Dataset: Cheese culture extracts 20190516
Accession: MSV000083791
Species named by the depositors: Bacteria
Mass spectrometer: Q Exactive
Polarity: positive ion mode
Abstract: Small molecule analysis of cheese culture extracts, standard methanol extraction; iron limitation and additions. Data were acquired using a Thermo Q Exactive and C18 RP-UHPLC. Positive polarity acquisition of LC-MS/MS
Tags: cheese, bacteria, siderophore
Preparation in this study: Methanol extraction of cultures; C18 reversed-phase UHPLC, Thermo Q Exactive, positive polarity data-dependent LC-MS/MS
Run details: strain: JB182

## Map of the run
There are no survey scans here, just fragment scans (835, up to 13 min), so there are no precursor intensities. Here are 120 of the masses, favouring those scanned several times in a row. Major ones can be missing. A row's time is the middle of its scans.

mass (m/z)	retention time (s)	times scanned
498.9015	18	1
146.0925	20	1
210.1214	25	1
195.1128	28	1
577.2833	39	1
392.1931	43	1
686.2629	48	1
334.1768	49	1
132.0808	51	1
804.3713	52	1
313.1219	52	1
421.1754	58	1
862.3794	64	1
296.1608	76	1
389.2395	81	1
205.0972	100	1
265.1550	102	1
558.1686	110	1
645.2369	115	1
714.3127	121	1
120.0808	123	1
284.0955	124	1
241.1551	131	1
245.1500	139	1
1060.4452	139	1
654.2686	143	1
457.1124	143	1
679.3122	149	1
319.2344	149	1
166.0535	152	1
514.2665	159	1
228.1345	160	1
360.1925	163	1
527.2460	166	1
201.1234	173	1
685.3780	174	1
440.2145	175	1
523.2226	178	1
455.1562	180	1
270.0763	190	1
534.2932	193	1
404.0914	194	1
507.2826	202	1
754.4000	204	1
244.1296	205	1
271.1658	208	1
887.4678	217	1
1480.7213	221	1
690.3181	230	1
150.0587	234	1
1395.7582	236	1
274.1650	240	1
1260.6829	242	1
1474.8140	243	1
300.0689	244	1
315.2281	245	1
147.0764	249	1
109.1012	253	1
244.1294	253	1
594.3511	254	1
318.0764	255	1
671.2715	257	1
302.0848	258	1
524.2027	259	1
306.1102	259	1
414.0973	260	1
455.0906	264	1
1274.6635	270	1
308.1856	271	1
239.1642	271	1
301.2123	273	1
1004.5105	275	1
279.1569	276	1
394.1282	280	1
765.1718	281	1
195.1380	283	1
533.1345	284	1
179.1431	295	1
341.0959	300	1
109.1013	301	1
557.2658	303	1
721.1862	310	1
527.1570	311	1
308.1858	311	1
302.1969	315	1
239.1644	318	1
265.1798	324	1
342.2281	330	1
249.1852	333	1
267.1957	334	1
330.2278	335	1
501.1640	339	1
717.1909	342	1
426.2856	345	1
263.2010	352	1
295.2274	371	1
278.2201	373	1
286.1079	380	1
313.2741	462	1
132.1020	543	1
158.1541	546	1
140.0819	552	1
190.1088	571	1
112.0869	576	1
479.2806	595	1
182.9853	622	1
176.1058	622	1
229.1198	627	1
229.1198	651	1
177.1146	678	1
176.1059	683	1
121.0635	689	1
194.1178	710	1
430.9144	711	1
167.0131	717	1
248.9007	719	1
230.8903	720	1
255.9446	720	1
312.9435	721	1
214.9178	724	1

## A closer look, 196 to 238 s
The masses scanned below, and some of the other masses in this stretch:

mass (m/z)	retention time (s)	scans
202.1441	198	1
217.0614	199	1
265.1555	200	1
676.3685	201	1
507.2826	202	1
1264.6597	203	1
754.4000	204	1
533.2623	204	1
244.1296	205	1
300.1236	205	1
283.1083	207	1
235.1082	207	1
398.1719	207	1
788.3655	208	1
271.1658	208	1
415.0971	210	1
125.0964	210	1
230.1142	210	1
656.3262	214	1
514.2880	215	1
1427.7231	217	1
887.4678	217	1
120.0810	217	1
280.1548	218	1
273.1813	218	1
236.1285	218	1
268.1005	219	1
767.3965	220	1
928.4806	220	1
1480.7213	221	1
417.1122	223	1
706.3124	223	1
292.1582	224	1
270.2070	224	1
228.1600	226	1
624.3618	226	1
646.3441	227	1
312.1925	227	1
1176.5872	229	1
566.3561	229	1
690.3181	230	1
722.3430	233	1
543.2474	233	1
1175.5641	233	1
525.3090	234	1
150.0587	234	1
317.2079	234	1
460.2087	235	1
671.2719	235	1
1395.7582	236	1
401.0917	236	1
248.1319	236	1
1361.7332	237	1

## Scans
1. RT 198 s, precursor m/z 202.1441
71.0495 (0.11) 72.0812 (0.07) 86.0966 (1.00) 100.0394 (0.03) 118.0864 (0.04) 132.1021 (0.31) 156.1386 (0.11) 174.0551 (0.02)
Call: Ion C10H20NO3+, likely [M+H]+ of C10H19NO3; structure open. Estimated probability 0.99. Class: Carboxylic acids and derivatives.
Peaks:
- 156.1386 C9H18NO+ (loss of CH2O2)
- 132.1021 C6H14NO2+ (loss of C4H6O)
- 86.0966 C5H12N+
- 72.0812 C4H10N+
- 71.0495 C4H7O+

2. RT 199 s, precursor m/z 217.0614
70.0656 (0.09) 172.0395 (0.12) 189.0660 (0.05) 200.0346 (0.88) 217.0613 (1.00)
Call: Ion formula C11H9N2O3+; adduct and structure open. Estimated probability 1.00.
Peaks:
- 217.0613 precursor
- 200.0346 C11H6NO3+ (loss of NH3)
- 189.0660 C10H9N2O2+ (loss of CO)
- 172.0395 C10H6NO2+ (loss of CH3NO)

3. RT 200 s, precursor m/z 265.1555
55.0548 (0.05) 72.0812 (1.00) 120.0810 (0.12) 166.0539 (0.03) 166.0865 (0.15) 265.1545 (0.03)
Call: Likely Valylphenylalanine, CC(C)C(N)C(=O)NC(Cc1ccccc1)C(=O)O or a close isomer (C14H20N2O3, [M+H]+). Estimated probability 0.77. Class: Carboxylic acids and derivatives.
Peaks:
- 265.1545 precursor
- 166.0865 C9H12NO2+ (loss of C5H9NO)
- 120.0810 C8H10N+
- 72.0812 C4H10N+
- 55.0548 C4H7+

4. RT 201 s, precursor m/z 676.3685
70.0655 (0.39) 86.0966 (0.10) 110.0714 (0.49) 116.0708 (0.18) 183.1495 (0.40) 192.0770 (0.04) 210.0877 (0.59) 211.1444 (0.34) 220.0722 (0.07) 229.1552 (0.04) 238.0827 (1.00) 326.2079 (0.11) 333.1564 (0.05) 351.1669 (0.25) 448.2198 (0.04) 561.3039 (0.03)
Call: Ion C32H50N7O9+, likely [M+H]+ of C32H49N7O9; structure open. Estimated probability 0.99. Class: Polypeptides.
Peaks:
- 333.1564 C16H21N4O4+
- 326.2079 C16H28N3O4+
- 238.0827 C10H12N3O4+
- 220.0722 C10H10N3O3+
- 211.1444 C11H19N2O2+
- 210.0877 C9H12N3O3+
- 192.0770 C9H10N3O2+
- 183.1495 C10H19N2O+
- 116.0708 C5H10NO2+
- 110.0714 C5H8N3+
- 86.0966 C5H12N+
- 70.0655 C4H8N+

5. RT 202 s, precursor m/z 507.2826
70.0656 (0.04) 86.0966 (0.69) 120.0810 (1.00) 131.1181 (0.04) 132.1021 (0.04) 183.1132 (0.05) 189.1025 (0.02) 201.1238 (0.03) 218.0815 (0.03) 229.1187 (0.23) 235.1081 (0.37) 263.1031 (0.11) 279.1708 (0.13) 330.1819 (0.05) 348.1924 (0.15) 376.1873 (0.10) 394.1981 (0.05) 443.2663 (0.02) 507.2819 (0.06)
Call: Ion C25H39N4O7+, likely [M+H]+ of C25H38N4O7; structure open. Estimated probability 1.00.
Peaks:
- 507.2819 precursor
- 394.1981 C19H28N3O6+
- 376.1873 C19H26N3O5+
- 348.1924 C18H26N3O4+
- 330.1819 C18H24N3O3+
- 279.1708 C15H23N2O3+
- 263.1031 C13H15N2O4+
- 235.1081 C12H15N2O3+
- 229.1187 C10H17N2O4+
- 183.1132 C9H15N2O2+
- 132.1021 C6H14NO2+
- 120.0810 C8H10N+
- 86.0966 C5H12N+

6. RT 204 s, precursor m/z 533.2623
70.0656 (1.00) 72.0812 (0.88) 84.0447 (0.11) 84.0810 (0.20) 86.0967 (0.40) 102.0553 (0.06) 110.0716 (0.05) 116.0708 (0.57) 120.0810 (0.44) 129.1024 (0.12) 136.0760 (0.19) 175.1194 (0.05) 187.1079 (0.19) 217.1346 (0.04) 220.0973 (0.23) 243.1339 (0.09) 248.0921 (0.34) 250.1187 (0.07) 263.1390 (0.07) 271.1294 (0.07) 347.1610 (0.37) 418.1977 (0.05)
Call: Ion C26H37N4O8+, likely [M+H]+ of C26H36N4O8; structure open. Estimated probability 0.95. Class: Polypeptides.
Peaks:
- 418.1977 C21H28N3O6+
- 347.1610 C18H23N2O5+
- 271.1294 C12H19N2O5+
- 263.1390 C14H19N2O3+
- 250.1187 C12H16N3O3+
- 248.0921 C13H14NO4+
- 243.1339 C11H19N2O4+
- 220.0973 C12H14NO3+
- 217.1346 C13H17N2O+
- 187.1079 C8H15N2O3+
- 175.1194 C6H15N4O2+
- 136.0760 C8H10NO+
- 129.1024 C6H13N2O+
- 120.0810 C8H10N+
- 116.0708 C5H10NO2+
- 110.0716 C5H8N3+
- 102.0553 C4H8NO2+
- 86.0967 C5H12N+
- 84.0810 C5H10N+
- 84.0447 C4H6NO+
- 72.0812 C4H10N+
- 70.0656 C4H8N+
Possible structures for C26H36N4O8 [M+H]+ (probability):
- 21% CC(NC(=O)C(NC(=O)C(Cc1ccccc1)NC(=O)CCC(=O)O)C(C)C)C(=O)N1CCCC1C(=O)O (in silico)
- 79% none of these

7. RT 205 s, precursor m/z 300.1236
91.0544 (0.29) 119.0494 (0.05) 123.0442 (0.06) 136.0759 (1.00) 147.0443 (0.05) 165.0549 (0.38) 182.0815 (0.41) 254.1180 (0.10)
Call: Ion C17H18NO4+, likely [M+H]+ of C17H17NO4; structure open. Estimated probability 0.99. Class: Carboxylic acids and derivatives.
Peaks:
- 254.1180 C16H16NO2+ (loss of CH2O2)
- 182.0815 C9H12NO3+
- 165.0549 C9H9O3+
- 147.0443 C9H7O2+
- 136.0759 C8H10NO+
- 123.0442 C7H7O2+
- 119.0494 C8H7O+
- 91.0544 C7H7+

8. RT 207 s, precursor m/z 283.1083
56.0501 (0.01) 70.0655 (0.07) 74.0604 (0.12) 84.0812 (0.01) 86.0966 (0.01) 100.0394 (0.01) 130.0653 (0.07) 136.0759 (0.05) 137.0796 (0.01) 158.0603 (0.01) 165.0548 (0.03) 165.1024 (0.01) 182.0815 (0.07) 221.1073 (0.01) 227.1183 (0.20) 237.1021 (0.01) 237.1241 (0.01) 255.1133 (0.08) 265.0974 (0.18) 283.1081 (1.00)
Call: Ion formula C16H15N2O3+; adduct and structure open. Estimated probability 0.97.
Peaks:
- 283.1081 precursor
- 265.0974 C16H13N2O2+ (loss of H2O)
- 255.1133 C15H15N2O2+ (loss of CO)
- 237.1021 C15H13N2O+ (loss of CH2O2)
- 227.1183 C14H15N2O+ (loss of C2O2)
- 221.1073 C15H13N2+ (loss of CH2O3)
- 165.0548 C9H9O3+
- 136.0759 C8H10NO+
- 130.0653 C9H8N+
- 100.0394 C4H6NO2+
- 74.0604 C3H8NO+
- 70.0655 C4H8N+
- 56.0501 C3H6N+

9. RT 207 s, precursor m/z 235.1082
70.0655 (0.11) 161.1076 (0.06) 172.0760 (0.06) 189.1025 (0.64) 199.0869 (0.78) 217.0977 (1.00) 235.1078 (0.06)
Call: Ion C12H15N2O3+, likely [M+H]+ of C12H14N2O3; structure open. Estimated probability 0.93.
Peaks:
- 235.1078 precursor
- 217.0977 C12H13N2O2+ (loss of H2O)
- 199.0869 C12H11N2O+ (loss of 2 H2O)
- 189.1025 C11H13N2O+ (loss of CH2O2)
- 172.0760 C11H10NO+ (loss of CH5NO2)
- 161.1076 C10H13N2+ (loss of C2H2O3)
- 70.0655 C4H8N+
Possible structures for C12H14N2O3 [M+H]+ (probability):
- 7% 2-[(2-oxopiperidin-3-yl)amino]benzoic acid, O=C(O)c1ccccc1NC1CCCNC1=O
- 3% Kleboxymycin, O=C1c2cccc(O)c2NC(O)C2CCCN12
- 90% none of these

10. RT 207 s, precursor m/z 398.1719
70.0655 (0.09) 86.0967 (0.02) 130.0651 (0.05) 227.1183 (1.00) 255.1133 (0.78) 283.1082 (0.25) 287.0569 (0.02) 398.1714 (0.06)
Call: Ion C21H24N3O5+, likely [M+H]+ of C21H23N3O5; structure open. Estimated probability 0.95. Class: Carboxylic acids and derivatives.
Peaks:
- 398.1714 precursor
- 283.1082 C16H15N2O3+
- 255.1133 C15H15N2O2+
- 227.1183 C14H15N2O+
- 130.0651 C9H8N+
- 70.0655 C4H8N+

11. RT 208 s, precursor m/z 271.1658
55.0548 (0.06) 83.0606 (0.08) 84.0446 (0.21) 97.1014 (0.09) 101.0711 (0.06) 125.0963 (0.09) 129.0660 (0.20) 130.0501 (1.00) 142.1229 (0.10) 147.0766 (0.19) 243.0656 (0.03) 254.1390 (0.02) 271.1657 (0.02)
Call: Ion C13H23N2O4+, likely [M+H]+ of C13H22N2O4; structure open. Estimated probability 0.93. Class: Carboxylic acids and derivatives.
Peaks:
- 271.1657 precursor
- 147.0766 C5H11N2O3+
- 142.1229 C8H16NO+
- 130.0501 C5H8NO3+
- 129.0660 C5H9N2O2+
- 125.0963 C8H13O+
- 101.0711 C4H9N2O+
- 97.1014 C7H13+
- 84.0446 C4H6NO+
- 83.0606 C4H7N2+
- 55.0548 C4H7+

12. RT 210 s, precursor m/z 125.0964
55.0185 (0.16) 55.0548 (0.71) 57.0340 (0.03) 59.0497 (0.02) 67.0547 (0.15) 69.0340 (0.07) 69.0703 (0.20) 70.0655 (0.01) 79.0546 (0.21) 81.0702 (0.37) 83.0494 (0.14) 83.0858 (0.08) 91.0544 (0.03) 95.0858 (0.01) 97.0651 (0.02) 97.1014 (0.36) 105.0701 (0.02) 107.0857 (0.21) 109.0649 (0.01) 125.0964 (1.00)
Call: Ion formula C8H13O+; adduct and structure open. Estimated probability 1.00.
Peaks:
- 125.0964 precursor
- 107.0857 C8H11+ (loss of H2O)
- 97.1014 C7H13+ (loss of CO)
- 91.0544 C7H7+
- 83.0858 C6H11+ (loss of C2H2O)
- 83.0494 C5H7O+ (loss of C3H6)
- 81.0702 C6H9+ (loss of C2H4O)
- 79.0546 C6H7+ (loss of C2H6O)
- 69.0703 C5H9+ (loss of C3H4O)
- 69.0340 C4H5O+ (loss of C4H8)
- 67.0547 C5H7+ (loss of C3H6O)
- 57.0340 C3H5O+ (loss of C5H8)
- 55.0548 C4H7+ (loss of C4H6O)
- 55.0185 C3H3O+ (loss of C5H10)

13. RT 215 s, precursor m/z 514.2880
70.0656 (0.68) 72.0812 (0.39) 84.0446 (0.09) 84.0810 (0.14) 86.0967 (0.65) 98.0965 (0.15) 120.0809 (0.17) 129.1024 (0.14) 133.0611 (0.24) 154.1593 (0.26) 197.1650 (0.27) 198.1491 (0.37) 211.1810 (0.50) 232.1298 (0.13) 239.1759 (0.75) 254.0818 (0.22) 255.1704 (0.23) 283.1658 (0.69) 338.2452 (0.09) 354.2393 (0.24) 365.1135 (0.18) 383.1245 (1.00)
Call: By mass alone: 154.1593 C10H20N+, 129.1024 C6H13N2O+, 120.0809 C8H10N+, 98.0965 C6H12N+, 86.0967 C5H12N+, 84.0810 C5H10N+, 84.0446 C4H6NO+, 72.0812 C4H10N+, 70.0656 C4H8N+. Possible markers: 120.0809 (phenylalanine immonium), 86.0967 (leucine or isoleucine immonium), 70.0656 (proline immonium).

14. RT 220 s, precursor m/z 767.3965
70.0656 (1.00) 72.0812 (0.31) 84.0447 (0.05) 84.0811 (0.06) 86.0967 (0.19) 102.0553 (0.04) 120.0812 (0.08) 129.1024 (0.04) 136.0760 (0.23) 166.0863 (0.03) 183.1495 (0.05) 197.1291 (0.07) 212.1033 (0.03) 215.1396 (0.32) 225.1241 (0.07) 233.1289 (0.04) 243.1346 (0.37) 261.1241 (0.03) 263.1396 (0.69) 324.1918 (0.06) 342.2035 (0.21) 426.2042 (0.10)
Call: By mass alone: 136.0760 C8H10NO+, 120.0812 C8H10N+, 86.0967 C5H12N+, 84.0811 C5H10N+, 84.0447 C4H6NO+, 72.0812 C4H10N+, 70.0656 C4H8N+. Possible markers: 136.0760 (tyrosine immonium), 86.0967 (leucine or isoleucine immonium), 70.0656 (proline immonium).

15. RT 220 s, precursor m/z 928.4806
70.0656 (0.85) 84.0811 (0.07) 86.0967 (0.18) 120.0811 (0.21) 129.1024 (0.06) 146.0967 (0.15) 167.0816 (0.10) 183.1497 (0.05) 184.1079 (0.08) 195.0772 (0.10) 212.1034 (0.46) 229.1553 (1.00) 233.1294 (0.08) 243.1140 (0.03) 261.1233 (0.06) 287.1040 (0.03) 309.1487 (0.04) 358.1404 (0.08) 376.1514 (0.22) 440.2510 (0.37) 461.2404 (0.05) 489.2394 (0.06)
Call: By mass alone: 167.0816 C8H11N2O2+, 146.0967 C10H12N+, 129.1024 C6H13N2O+, 120.0811 C8H10N+, 86.0967 C5H12N+, 84.0811 C5H10N+, 70.0656 C4H8N+. Possible markers: 120.0811 (phenylalanine immonium), 86.0967 (leucine or isoleucine immonium), 70.0656 (proline immonium).

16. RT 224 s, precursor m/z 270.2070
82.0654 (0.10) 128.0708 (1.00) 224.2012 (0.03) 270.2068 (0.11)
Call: Ion C15H28NO3+, likely [M+H]+ of C15H27NO3; structure open. Estimated probability 0.74.
Peaks:
- 270.2068 precursor
- 128.0708 C6H10NO2+
- 82.0654 C5H8N+

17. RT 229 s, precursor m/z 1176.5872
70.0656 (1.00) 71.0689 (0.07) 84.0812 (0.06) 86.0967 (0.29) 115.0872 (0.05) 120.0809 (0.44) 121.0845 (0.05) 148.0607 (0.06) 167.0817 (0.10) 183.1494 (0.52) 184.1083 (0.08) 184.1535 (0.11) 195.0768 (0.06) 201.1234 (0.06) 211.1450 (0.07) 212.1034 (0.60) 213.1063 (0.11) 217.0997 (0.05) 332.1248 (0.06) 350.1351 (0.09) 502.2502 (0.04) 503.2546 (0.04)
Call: By mass alone: 167.0817 C8H11N2O2+, 148.0607 C5H10NO4+, 120.0809 C8H10N+, 115.0872 C5H11N2O+, 86.0967 C5H12N+, 84.0812 C5H10N+, 70.0656 C4H8N+. Possible markers: 120.0809 (phenylalanine immonium), 86.0967 (leucine or isoleucine immonium), 70.0656 (proline immonium).

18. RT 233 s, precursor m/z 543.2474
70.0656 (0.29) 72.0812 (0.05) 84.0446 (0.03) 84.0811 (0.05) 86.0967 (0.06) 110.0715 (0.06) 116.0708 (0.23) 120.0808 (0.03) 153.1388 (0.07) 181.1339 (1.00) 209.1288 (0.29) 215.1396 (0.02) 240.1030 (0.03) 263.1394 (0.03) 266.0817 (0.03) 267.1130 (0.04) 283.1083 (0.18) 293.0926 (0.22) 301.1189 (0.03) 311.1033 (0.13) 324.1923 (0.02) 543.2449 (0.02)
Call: By mass alone: 153.1388 C9H17N2+, 116.0708 C5H10NO2+, 110.0715 C5H8N3+, 86.0967 C5H12N+, 70.0656 C4H8N+. Possible markers: 70.0656 (proline immonium).

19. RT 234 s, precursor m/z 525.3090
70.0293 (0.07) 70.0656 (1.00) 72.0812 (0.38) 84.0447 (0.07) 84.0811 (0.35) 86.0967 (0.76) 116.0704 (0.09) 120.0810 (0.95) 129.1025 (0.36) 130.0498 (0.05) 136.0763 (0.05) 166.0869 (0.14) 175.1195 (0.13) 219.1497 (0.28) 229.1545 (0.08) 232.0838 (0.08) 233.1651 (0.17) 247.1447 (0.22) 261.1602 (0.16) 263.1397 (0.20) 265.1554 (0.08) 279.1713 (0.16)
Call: By mass alone: 166.0869 C9H12NO2+, 129.1025 C6H13N2O+, 120.0810 C8H10N+, 116.0704 C5H10NO2+, 86.0967 C5H12N+, 84.0811 C5H10N+, 84.0447 C4H6NO+, 72.0812 C4H10N+, 70.0656 C4H8N+, 70.0293 C3H4NO+. Possible markers: 120.0810 (phenylalanine immonium), 86.0967 (leucine or isoleucine immonium), 84.0811 (lysine or pipecolate immonium).

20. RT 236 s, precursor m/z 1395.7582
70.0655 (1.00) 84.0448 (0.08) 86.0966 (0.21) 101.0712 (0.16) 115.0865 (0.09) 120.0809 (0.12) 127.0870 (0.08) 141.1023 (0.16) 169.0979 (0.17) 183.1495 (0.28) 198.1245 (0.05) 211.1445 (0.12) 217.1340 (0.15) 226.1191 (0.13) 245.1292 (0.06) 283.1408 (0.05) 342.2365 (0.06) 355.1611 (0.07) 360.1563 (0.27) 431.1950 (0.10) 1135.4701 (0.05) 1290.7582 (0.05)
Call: By mass alone: 169.0979 C8H13N2O2+, 141.1023 C7H13N2O+, 127.0870 C6H11N2O+, 120.0809 C8H10N+, 115.0865 C5H11N2O+, 101.0712 C4H9N2O+, 86.0966 C5H12N+, 84.0448 C4H6NO+, 70.0655 C4H8N+. Possible markers: 86.0966 (leucine or isoleucine immonium), 70.0655 (proline immonium).

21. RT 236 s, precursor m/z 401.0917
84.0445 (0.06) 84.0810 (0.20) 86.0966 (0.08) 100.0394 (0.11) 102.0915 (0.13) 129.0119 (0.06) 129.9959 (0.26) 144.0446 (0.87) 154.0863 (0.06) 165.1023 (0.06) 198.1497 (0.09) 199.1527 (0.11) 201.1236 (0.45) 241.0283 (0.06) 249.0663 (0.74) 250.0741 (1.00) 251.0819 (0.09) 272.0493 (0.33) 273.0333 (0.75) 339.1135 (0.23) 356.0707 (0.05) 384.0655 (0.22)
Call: Ion C18H17N4O5S+, likely [M+H]+ of C18H16N4O5S; structure open. Estimated probability 0.76.
Peaks:
- 384.0655 C18H14N3O5S+ (loss of NH3)
- 356.0707 C17H14N3O4S+ (loss of CH3NO)
- 273.0333 C13H9N2O3S+
- 272.0493 C13H10N3O2S+
- 154.0863 C8H12NO2+
- 144.0446 C9H6NO+
- 129.9959 C4H4NO2S+
- 129.0119 C4H5N2OS+
- 100.0394 C4H6NO2+
- 84.0810 C5H10N+
- 84.0445 C4H6NO+
Possible structures for C18H16N4O5S [M+H]+ (probability):
- 12% NC(=O)CCC(NC(=O)c1csc(C(=O)c2c[nH]c3ccccc23)n1)C(=O)O (in silico)
- 88% none of these

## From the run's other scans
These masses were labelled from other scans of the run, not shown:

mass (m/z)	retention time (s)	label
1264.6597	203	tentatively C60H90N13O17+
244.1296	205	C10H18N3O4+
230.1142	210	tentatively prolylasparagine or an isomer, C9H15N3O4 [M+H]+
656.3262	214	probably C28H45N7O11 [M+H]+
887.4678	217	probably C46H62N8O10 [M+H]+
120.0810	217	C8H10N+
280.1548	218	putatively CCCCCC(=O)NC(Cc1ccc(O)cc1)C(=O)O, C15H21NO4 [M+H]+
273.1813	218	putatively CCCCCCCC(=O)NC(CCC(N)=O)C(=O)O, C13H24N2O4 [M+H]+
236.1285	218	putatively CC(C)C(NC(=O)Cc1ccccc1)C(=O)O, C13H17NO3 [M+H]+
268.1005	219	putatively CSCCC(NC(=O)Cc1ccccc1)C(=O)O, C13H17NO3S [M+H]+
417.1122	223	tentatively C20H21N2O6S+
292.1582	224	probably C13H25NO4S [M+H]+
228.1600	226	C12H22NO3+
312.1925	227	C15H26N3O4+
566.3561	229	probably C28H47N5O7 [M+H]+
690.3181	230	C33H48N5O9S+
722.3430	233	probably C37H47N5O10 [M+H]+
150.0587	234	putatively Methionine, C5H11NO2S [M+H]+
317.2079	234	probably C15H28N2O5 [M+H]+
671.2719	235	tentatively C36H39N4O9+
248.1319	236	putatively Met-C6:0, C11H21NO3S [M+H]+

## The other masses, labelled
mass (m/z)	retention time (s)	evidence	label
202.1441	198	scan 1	probably C10H19NO3 [M+H]+
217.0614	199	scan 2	C11H9N2O3+
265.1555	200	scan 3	likely Valylphenylalanine or an isomer, C14H20N2O3 [M+H]+
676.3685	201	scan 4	probably C32H49N7O9 [M+H]+
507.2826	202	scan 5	probably C25H38N4O7 [M+H]+
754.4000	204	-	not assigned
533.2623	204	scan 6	probably C26H36N4O8 [M+H]+
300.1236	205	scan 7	probably C17H17NO4 [M+H]+
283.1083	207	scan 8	C16H15N2O3+
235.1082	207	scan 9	probably C12H14N2O3 [M+H]+
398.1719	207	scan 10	probably C21H23N3O5 [M+H]+
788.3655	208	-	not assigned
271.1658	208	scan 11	probably C13H22N2O4 [M+H]+
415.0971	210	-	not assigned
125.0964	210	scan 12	C8H13O+
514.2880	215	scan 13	not assigned
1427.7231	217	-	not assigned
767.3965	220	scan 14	not assigned
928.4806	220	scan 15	not assigned
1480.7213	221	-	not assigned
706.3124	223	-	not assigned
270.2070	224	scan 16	probably C15H27NO3 [M+H]+
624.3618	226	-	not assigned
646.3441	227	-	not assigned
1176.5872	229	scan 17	not assigned
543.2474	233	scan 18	not assigned
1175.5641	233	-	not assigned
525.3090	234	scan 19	not assigned
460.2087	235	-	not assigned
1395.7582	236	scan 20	not assigned
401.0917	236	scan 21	probably C18H16N4O5S [M+H]+
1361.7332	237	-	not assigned